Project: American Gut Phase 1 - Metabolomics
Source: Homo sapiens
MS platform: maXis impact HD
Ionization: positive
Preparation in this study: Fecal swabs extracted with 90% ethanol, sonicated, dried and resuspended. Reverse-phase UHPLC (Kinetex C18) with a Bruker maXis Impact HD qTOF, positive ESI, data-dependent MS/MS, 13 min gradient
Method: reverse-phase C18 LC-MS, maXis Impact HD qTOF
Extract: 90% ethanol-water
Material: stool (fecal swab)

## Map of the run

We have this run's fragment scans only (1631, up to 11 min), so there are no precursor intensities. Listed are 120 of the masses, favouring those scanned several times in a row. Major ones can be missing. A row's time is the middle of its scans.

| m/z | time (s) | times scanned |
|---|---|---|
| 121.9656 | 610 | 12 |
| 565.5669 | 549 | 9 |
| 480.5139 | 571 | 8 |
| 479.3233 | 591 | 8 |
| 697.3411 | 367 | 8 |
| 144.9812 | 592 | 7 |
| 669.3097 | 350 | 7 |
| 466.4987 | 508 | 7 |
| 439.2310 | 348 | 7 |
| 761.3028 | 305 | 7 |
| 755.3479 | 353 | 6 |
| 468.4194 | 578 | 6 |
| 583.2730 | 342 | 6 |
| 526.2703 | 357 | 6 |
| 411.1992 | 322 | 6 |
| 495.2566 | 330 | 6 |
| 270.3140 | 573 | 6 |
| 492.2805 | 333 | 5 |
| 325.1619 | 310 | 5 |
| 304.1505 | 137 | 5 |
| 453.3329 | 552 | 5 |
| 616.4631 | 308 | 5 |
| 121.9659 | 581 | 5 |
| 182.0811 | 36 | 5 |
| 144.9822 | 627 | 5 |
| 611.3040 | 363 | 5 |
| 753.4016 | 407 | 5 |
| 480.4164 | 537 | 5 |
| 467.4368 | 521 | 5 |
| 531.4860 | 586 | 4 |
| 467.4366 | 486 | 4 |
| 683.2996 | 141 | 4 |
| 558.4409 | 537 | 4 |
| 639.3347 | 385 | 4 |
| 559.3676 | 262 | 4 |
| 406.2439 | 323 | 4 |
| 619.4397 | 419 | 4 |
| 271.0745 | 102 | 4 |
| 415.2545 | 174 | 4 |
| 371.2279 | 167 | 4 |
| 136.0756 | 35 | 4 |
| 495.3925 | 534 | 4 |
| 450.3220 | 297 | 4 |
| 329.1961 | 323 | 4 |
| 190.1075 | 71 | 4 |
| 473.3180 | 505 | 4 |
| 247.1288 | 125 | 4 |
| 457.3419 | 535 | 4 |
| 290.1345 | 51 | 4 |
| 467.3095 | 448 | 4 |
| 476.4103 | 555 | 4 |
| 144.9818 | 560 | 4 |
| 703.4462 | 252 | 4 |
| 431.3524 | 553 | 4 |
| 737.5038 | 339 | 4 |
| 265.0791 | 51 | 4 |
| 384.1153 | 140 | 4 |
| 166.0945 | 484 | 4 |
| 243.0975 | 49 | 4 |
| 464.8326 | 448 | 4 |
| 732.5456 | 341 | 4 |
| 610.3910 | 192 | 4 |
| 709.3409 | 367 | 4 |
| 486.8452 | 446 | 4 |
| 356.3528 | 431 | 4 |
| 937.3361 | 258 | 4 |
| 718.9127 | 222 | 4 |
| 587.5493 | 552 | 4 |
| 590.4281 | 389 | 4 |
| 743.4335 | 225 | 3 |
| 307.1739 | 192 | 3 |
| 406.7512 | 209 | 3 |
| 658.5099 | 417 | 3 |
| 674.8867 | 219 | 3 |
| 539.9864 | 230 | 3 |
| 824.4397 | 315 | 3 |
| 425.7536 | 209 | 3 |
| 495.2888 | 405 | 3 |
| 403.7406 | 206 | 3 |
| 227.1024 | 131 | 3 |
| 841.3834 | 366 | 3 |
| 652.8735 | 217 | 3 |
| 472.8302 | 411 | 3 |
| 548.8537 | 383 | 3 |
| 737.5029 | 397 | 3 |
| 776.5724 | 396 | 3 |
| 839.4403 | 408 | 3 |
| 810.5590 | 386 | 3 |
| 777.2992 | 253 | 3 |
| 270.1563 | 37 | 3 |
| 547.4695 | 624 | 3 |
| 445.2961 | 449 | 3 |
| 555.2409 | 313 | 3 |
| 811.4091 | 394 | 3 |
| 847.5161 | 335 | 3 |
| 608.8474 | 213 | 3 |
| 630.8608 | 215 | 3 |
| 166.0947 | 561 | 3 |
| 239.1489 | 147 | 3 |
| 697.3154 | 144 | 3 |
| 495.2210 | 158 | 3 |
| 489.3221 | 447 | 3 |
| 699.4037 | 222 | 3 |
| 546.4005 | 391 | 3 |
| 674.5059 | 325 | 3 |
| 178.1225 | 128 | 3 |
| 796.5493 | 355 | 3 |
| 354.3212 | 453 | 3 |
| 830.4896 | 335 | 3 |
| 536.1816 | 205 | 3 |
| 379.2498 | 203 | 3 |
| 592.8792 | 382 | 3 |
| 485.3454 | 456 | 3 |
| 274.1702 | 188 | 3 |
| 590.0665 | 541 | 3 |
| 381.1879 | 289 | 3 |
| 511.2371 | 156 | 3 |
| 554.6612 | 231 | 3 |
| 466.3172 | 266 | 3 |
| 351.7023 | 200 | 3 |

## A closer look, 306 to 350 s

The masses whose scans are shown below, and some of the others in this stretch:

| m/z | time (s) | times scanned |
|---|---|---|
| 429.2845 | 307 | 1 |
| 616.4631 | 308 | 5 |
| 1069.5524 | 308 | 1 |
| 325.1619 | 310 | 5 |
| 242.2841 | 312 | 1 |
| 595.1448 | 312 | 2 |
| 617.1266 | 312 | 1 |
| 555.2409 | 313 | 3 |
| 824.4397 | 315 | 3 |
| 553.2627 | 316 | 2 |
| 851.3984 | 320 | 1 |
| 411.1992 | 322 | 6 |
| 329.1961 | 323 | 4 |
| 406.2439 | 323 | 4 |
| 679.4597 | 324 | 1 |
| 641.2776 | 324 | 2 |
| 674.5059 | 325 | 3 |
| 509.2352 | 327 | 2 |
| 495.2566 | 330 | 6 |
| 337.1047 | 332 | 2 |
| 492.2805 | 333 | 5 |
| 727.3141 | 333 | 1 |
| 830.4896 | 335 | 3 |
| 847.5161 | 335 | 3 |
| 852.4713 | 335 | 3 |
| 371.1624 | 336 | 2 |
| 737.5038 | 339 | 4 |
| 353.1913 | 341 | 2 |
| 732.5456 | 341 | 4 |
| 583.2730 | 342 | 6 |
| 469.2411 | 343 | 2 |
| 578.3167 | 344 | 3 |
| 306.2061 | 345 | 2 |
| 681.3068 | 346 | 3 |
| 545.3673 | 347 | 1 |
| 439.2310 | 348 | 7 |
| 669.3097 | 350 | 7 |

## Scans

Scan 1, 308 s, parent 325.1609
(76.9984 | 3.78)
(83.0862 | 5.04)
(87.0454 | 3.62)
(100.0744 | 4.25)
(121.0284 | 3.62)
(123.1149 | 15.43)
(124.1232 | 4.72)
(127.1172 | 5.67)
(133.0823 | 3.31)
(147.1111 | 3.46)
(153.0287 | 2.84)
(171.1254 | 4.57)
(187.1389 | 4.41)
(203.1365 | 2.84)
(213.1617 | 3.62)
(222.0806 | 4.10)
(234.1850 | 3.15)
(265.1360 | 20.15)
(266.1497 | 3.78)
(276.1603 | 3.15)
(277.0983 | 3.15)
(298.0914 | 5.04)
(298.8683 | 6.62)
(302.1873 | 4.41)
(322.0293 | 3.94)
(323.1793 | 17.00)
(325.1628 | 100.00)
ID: Ion formula probably C15H26NaO6+. This scan alone may not settle the call.

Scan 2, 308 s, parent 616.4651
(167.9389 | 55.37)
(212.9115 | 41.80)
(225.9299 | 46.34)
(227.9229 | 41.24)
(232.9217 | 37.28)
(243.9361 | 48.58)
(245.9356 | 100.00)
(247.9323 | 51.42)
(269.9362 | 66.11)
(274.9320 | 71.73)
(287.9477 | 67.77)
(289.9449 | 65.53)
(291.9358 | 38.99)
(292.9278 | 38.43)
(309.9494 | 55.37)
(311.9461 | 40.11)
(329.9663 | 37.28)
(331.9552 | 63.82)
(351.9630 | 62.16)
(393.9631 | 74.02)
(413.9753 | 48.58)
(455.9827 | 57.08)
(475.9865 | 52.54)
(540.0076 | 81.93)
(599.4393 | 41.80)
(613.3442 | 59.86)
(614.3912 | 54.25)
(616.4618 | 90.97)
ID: Ion formula probably C30H66NO11+. This scan alone may not settle the call. Much of the strong signal is not assigned to this ion.

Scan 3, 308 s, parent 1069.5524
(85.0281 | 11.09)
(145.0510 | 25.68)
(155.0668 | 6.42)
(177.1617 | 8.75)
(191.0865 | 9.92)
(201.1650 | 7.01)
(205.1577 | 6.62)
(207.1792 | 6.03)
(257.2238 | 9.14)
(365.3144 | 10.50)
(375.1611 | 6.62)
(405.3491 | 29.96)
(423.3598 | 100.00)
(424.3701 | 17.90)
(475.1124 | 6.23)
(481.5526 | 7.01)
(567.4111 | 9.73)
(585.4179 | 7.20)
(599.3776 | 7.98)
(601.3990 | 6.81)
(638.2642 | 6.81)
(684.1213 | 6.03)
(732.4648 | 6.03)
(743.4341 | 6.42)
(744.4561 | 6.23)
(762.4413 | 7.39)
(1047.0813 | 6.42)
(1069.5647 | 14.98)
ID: Likely Soyasaponin bg, CC1=C(O)C(=O)CC(OC2CC(C)(C)CC3C4=CCC5C6(C)CCC(OC7OC(C(=O)O)C(O)C(O)C7OC7OC(CO)C(O)C(O)C7OC7OC(C)C(O)C(O)C7O)C(C)(CO)C6CCC5(C)C4(C)CCC23C)O1 or a close isomer (C54H84O21, [M+H]+). Likely class: Prenol lipids.
Annotated peaks:
m/z 1069.5647 C54H85O21+ (precursor)
m/z 743.4341 C42H63O11+
m/z 599.3776 C32H55O10+
m/z 424.3701 C30H48O+•
m/z 423.3598 C30H47O+
m/z 405.3491 C30H45+
m/z 205.1577 C14H21O+
m/z 85.0281 C4H5O2+

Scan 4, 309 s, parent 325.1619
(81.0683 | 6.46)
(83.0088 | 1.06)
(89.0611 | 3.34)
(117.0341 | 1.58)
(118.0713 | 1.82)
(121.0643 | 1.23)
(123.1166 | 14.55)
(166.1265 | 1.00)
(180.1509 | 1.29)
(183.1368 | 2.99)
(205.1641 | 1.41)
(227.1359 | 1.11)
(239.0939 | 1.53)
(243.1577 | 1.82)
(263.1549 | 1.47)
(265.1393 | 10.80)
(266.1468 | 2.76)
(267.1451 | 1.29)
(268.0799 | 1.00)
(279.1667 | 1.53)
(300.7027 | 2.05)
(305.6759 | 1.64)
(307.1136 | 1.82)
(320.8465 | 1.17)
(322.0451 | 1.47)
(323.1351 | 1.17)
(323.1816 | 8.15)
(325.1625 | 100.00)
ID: C15H26NaO6+; most likely C15H26O6 as [M+Na]+. No structure assigned.
Annotated peaks:
m/z 325.1625 C15H26NaO6+ (precursor)
m/z 265.1393 C13H22NaO4+ (C2H4O2 lost)
m/z 183.1368 C11H19O2+
m/z 123.1166 C9H15+
m/z 121.0643 C8H9O+
m/z 117.0341 C8H5O+
Possible structures for C15H26O6 [M+Na]+ (probability):
2,2-bis(acetyloxymethyl)heptyl acetate, CCCCCC(COC(C)=O)(COC(C)=O)COC(C)=O, p=0.08
(3,6-diacetyloxy-2,4-dimethylheptyl) acetate, CC(=O)OCC(C)C(OC(C)=O)C(C)CC(C)OC(C)=O, p=0.08
other, p=0.84

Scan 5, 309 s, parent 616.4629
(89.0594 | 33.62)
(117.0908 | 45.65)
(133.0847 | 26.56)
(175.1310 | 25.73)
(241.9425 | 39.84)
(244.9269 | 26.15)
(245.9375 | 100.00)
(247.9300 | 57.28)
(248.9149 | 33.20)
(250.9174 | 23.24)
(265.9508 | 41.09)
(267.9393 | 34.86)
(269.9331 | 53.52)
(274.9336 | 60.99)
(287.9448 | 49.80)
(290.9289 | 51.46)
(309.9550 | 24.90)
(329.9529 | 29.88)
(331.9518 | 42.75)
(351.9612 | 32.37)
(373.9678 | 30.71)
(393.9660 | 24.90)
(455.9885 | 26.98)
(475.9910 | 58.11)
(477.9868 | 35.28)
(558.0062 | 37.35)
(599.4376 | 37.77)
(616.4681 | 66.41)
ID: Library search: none. No formula scored well. Losses from the precursor: NH3 to 599.4376. Fragments with one fitting formula: 89.0594 C4H9O2+.

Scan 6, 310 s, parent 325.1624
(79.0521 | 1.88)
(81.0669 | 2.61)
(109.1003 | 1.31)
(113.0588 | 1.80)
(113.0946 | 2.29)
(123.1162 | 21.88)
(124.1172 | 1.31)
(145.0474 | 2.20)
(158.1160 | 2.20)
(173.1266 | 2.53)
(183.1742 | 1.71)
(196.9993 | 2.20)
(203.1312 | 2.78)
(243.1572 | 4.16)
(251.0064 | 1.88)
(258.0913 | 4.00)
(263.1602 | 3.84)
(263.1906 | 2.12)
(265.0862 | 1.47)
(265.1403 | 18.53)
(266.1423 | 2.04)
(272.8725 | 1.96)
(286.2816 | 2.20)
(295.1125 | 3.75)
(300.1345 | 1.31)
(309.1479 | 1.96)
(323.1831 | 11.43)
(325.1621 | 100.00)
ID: Ion formula probably C15H26NaO6+. This scan alone may not settle the call.
Annotated peaks:
m/z 325.1621 C15H26NaO6+ (precursor)
m/z 265.1403 C13H22NaO4+ (C2H4O2 lost)
m/z 263.1602 C14H24NaO3+ (CH2O3 lost)
m/z 183.1742 C12H23O+
m/z 145.0474 C4H10NaO4+
m/z 123.1162 C9H15+
m/z 113.0588 C6H9O2+
m/z 109.1003 C8H13+

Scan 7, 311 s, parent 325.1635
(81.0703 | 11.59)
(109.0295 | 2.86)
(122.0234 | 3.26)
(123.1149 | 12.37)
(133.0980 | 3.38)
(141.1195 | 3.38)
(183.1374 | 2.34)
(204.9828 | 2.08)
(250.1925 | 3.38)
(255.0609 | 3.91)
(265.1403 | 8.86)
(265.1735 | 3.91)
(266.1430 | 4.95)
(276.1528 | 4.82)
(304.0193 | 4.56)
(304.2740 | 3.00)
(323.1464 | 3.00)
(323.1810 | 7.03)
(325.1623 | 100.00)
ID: Ion formula probably C15H26NaO6+. This scan alone may not settle the call.

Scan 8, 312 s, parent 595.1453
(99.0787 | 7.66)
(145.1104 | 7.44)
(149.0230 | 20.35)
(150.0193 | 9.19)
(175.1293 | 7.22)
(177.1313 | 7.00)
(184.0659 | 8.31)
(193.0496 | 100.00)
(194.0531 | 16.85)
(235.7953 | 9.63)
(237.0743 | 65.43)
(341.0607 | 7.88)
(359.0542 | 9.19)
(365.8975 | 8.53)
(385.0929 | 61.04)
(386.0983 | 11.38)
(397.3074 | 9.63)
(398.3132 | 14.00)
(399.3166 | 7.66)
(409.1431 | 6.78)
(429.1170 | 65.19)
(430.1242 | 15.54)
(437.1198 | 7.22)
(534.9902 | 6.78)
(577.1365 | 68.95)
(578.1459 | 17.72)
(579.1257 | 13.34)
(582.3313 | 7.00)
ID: Tentatively O=C(O)c1ccc(C(=O)OCCOC(=O)c2ccc(C(=O)OCCOC(=O)c3ccc(C(=O)OCCO)cc3)cc2)cc1 (C30H26O13, [M+H]+).
Annotated peaks:
m/z 577.1365 C30H25O12+ (H2O lost)
m/z 437.1198 C24H21O8+
m/z 430.1242 C22H22O9+•
m/z 429.1170 C22H21O9+
m/z 409.1431 C27H21O4+
m/z 385.0929 C20H17O8+
m/z 359.0542 C21H11O6+
m/z 237.0743 C12H13O5+
m/z 193.0496 C10H9O4+
m/z 149.0230 C8H5O3+
Possible structures for C30H26O13 [M+H]+ (probability):
O=C(O)c1ccc(C(=O)OCCOC(=O)c2ccc(C(=O)OCCOC(=O)c3ccc(C(=O)OCCO)cc3)cc2)cc1, p=0.56
other, p=0.44

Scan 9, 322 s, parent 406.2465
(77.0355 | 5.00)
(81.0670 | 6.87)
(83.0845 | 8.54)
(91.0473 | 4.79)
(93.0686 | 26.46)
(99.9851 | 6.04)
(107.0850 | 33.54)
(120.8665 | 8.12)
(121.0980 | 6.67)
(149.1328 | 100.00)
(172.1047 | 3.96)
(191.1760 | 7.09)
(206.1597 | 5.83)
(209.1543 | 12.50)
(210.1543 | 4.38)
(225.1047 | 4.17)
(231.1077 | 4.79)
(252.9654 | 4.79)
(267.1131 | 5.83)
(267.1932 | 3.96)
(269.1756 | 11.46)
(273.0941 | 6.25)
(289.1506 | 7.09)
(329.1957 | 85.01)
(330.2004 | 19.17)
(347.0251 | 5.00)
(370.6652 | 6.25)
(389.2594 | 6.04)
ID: C19H36NO8+; most likely C19H32O8 as [M+NH4]+. No structure assigned. Likely class: Carboxylic acids and derivatives.
Annotated peaks:
m/z 329.1957 C17H29O6+ (C2H7NO2 lost)
m/z 269.1756 C15H25O4+
m/z 209.1543 C13H21O2+
m/z 149.1328 C11H17+
m/z 107.0850 C8H11+
m/z 83.0845 C6H11+

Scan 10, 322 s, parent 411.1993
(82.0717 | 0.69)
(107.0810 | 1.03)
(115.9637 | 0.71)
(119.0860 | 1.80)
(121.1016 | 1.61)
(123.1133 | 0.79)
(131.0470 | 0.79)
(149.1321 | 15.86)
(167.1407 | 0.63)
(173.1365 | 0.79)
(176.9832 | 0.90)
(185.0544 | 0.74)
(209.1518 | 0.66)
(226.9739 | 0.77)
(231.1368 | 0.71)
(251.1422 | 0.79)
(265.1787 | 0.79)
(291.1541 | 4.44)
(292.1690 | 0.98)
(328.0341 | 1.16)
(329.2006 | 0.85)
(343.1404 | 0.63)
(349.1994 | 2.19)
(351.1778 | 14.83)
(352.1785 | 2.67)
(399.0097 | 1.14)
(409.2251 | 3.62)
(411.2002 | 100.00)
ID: Comes out with scan 9, and the two masses fit one molecule, C19H32O8, as [M+NH4]+ there and [M+Na]+ here. The ion is then C19H32NaO8+.
Annotated peaks:
m/z 411.2002 C19H32NaO8+ (precursor)
m/z 351.1778 C17H28NaO6+ (C2H4O2 lost)
m/z 349.1994 C18H30NaO5+ (CH2O3 lost)
m/z 265.1787 C16H25O3+
m/z 251.1422 C18H19O+
m/z 209.1518 C11H22NaO2+
m/z 167.1407 C9H20NaO+
m/z 149.1321 C11H17+
m/z 131.0470 C7H8NaO+
m/z 121.1016 C9H13+
m/z 119.0860 C9H11+

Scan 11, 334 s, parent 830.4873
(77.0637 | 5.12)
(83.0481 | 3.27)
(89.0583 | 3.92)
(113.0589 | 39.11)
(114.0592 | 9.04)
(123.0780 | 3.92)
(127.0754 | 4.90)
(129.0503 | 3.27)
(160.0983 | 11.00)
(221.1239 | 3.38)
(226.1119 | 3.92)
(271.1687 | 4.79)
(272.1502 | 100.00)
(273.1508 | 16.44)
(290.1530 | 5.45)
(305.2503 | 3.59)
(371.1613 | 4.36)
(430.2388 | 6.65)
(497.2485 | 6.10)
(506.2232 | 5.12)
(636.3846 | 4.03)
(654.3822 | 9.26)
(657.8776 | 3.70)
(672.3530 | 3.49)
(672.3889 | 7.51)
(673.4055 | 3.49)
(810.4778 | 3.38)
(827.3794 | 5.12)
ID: Ion formula probably C42H72NO15+.
Annotated peaks:
m/z 654.3822 C34H56NO11+
m/z 506.2232 C22H36NO12+
m/z 430.2388 C28H32NO3+
m/z 371.1613 C25H23O3+
m/z 290.1530 C20H20NO+
m/z 272.1502 C13H22NO5+
m/z 271.1687 C18H23O2+
m/z 127.0754 C7H11O2+
m/z 113.0589 C6H9O2+

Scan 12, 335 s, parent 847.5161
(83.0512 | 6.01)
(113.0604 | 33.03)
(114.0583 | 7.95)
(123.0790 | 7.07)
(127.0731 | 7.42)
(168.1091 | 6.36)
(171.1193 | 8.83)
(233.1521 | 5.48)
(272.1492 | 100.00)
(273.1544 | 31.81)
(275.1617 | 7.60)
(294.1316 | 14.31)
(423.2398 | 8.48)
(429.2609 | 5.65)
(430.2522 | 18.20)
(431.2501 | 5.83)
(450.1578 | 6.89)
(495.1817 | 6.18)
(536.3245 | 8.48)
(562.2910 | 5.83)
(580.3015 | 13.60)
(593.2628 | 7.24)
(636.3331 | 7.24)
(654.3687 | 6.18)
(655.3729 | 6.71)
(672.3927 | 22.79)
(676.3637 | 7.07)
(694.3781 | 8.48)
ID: Ion formula probably C42H75N2O15+. This ion alone may not settle the call.
Annotated peaks:
m/z 672.3927 C34H58NO12+
m/z 654.3687 C30H56NO14+
m/z 495.1817 C19H31N2O13+
m/z 450.1578 C18H28NO12+
m/z 430.2522 C32H32N+
m/z 294.1316 C15H20NO5+
m/z 272.1492 C13H22NO5+
m/z 233.1521 C15H21O2+
m/z 113.0604 C6H9O2+

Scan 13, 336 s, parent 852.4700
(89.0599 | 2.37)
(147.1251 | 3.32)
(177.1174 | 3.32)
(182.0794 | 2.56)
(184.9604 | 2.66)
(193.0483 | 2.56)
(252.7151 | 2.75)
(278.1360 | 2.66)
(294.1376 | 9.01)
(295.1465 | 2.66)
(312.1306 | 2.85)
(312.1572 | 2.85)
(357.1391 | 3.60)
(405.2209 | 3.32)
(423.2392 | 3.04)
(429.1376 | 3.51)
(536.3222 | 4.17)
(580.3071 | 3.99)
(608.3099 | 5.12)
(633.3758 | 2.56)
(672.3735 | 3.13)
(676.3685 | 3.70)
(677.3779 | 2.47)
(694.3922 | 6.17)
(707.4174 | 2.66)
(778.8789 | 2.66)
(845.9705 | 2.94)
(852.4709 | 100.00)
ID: Ion formula probably C42H71NNaO15+. This ion alone may not settle the call.
Annotated peaks:
m/z 852.4709 C42H71NNaO15+ (precursor)
m/z 694.3922 C40H56NO9+
m/z 676.3685 C34H55NNaO11+
m/z 633.3758 C39H53O7+
m/z 536.3222 C29H46NO8+
m/z 405.2209 C30H29O+
m/z 357.1391 C13H25O11+
m/z 278.1360 C13H21NNaO4+
m/z 193.0483 C10H9O4+
m/z 182.0794 C7H13NNaO3+
m/z 89.0599 C4H9O2+

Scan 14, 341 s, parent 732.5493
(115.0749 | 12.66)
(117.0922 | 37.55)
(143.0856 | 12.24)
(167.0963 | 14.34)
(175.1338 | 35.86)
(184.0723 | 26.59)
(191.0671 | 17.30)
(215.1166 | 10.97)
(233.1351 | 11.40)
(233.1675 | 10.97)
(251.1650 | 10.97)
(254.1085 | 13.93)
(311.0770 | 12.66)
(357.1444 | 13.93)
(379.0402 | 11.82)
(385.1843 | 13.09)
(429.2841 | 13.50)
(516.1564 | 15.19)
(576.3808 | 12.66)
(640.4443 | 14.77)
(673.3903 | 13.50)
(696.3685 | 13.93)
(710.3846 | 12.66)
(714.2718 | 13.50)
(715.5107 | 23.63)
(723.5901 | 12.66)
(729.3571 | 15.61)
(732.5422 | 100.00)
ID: PC 32:1, C40H78NO8P, [M+H]+; phosphatidylcholine by its class-specific fragments.
Annotated peaks:
m/z 357.1444 C17H26O6P+
m/z 251.1650 C15H23O3+
m/z 184.0723 C5H15NO4P+
m/z 143.0856 C11H11+
m/z 115.0749 C6H11O2+

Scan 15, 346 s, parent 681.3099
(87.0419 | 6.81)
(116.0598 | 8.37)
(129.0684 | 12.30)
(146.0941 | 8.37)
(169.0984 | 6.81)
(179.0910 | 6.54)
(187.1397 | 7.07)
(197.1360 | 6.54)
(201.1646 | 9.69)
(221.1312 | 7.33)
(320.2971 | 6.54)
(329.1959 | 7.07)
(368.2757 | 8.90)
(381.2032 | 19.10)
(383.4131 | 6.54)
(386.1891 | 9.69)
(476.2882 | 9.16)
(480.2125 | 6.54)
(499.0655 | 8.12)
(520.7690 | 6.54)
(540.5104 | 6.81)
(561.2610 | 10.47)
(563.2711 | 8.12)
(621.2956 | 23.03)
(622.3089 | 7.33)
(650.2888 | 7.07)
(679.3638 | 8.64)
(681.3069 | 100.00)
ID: Ion formula probably C32H50NaO14+. This scan alone may not settle the call.

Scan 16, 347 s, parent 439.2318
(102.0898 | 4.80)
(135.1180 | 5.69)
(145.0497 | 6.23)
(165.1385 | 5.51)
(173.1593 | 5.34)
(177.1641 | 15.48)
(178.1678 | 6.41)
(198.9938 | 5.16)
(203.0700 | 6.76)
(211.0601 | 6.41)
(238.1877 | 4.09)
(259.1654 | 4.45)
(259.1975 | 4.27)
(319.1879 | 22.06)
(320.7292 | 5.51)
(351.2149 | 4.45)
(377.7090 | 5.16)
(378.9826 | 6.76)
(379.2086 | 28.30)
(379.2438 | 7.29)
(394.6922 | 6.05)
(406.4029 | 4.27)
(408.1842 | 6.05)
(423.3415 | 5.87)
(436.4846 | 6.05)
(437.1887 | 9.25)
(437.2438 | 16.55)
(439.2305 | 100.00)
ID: Ion formula probably C21H36NaO8+. This scan alone may not settle the call.

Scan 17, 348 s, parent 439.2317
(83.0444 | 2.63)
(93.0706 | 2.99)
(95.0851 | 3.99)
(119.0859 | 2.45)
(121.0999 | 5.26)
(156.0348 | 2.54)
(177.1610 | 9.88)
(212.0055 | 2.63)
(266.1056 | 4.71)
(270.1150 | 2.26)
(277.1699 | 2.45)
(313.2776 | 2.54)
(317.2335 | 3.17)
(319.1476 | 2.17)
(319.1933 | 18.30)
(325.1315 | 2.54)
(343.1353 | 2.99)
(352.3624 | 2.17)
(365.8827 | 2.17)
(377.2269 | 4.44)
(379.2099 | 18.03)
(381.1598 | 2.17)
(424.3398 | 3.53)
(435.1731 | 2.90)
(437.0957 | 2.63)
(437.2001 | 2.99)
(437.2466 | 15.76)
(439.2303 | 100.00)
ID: Ion formula probably C21H36NaO8+. This scan alone may not settle the call.

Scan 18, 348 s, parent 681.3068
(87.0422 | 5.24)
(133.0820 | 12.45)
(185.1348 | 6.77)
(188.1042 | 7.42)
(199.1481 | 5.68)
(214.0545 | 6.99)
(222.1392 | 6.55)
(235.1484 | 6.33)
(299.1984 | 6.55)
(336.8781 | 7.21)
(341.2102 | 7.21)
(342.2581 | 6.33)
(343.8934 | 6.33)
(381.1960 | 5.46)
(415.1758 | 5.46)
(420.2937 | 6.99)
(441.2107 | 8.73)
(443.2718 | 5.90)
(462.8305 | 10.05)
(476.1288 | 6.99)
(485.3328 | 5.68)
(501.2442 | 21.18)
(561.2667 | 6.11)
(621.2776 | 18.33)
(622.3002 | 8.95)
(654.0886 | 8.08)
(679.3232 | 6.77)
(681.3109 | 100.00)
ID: Ion formula probably C32H50NaO14+. This scan alone may not settle the call.

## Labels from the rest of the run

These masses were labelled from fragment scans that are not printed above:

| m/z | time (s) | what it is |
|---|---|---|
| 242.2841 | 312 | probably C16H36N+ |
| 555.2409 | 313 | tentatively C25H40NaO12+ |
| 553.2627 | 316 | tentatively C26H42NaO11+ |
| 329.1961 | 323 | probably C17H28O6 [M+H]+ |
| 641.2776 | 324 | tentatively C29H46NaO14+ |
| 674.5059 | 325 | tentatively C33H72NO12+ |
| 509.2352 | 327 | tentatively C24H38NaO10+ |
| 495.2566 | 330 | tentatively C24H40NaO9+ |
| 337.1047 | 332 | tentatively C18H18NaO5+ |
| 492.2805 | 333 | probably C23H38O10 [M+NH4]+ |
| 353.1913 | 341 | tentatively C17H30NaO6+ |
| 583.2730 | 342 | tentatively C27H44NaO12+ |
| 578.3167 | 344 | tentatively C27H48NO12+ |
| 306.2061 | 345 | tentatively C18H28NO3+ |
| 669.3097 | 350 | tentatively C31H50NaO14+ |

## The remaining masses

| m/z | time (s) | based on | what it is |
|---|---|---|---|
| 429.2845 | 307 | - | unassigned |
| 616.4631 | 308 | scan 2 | tentatively C30H66NO11+ (the spectrum may be mixed) |
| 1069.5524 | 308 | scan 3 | likely Soyasaponin bg or an isomer, C54H84O21 [M+H]+ |
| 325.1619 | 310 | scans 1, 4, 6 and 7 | probably C15H26O6 [M+Na]+ |
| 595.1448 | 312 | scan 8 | tentatively O=C(O)c1ccc(C(=O)OCCOC(=O)c2ccc(C(=O)OCCOC(=O)c3ccc(C(=O)OCCO)cc3)cc2)cc1, C30H26O13 [M+H]+, usually a lab contaminant |
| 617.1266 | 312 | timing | probably [M+Na]+ of the molecule that gives 595.1448 (C30H26O13), usually a lab contaminant |
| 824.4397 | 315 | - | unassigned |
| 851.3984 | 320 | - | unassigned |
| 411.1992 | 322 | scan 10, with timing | probably [M+Na]+ of the molecule that gives 406.2439 (C19H32O8) |
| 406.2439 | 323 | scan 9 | probably C19H32O8 [M+NH4]+ |
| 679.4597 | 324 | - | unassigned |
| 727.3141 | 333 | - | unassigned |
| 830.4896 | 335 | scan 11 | tentatively C42H72NO15+ |
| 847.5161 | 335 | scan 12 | tentatively C42H75N2O15+ |
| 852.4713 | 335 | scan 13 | tentatively C42H71NNaO15+ |
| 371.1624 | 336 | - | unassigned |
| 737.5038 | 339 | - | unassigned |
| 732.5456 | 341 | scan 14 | PC 32:1, C40H78NO8P [M+H]+ |
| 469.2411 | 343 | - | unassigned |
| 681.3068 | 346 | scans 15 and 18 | tentatively C32H50NaO14+ |
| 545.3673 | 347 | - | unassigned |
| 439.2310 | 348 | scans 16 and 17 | tentatively C21H36NaO8+ |

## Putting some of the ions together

- At 312 s, 2 masses probably come from one molecule, tentatively O=C(O)c1ccc(C(=O)OCCOC(=O)c2ccc(C(=O)OCCOC(=O)c3ccc(C(=O)OCCO)cc3)cc2)cc1 (C30H26O13), usually a lab contaminant: 595.1448 [M+H]+ and 617.1266 [M+Na]+.
- At 323 s, 2 masses probably come from one molecule, C19H32O8: 406.2439 [M+NH4]+ and 411.1992 [M+Na]+.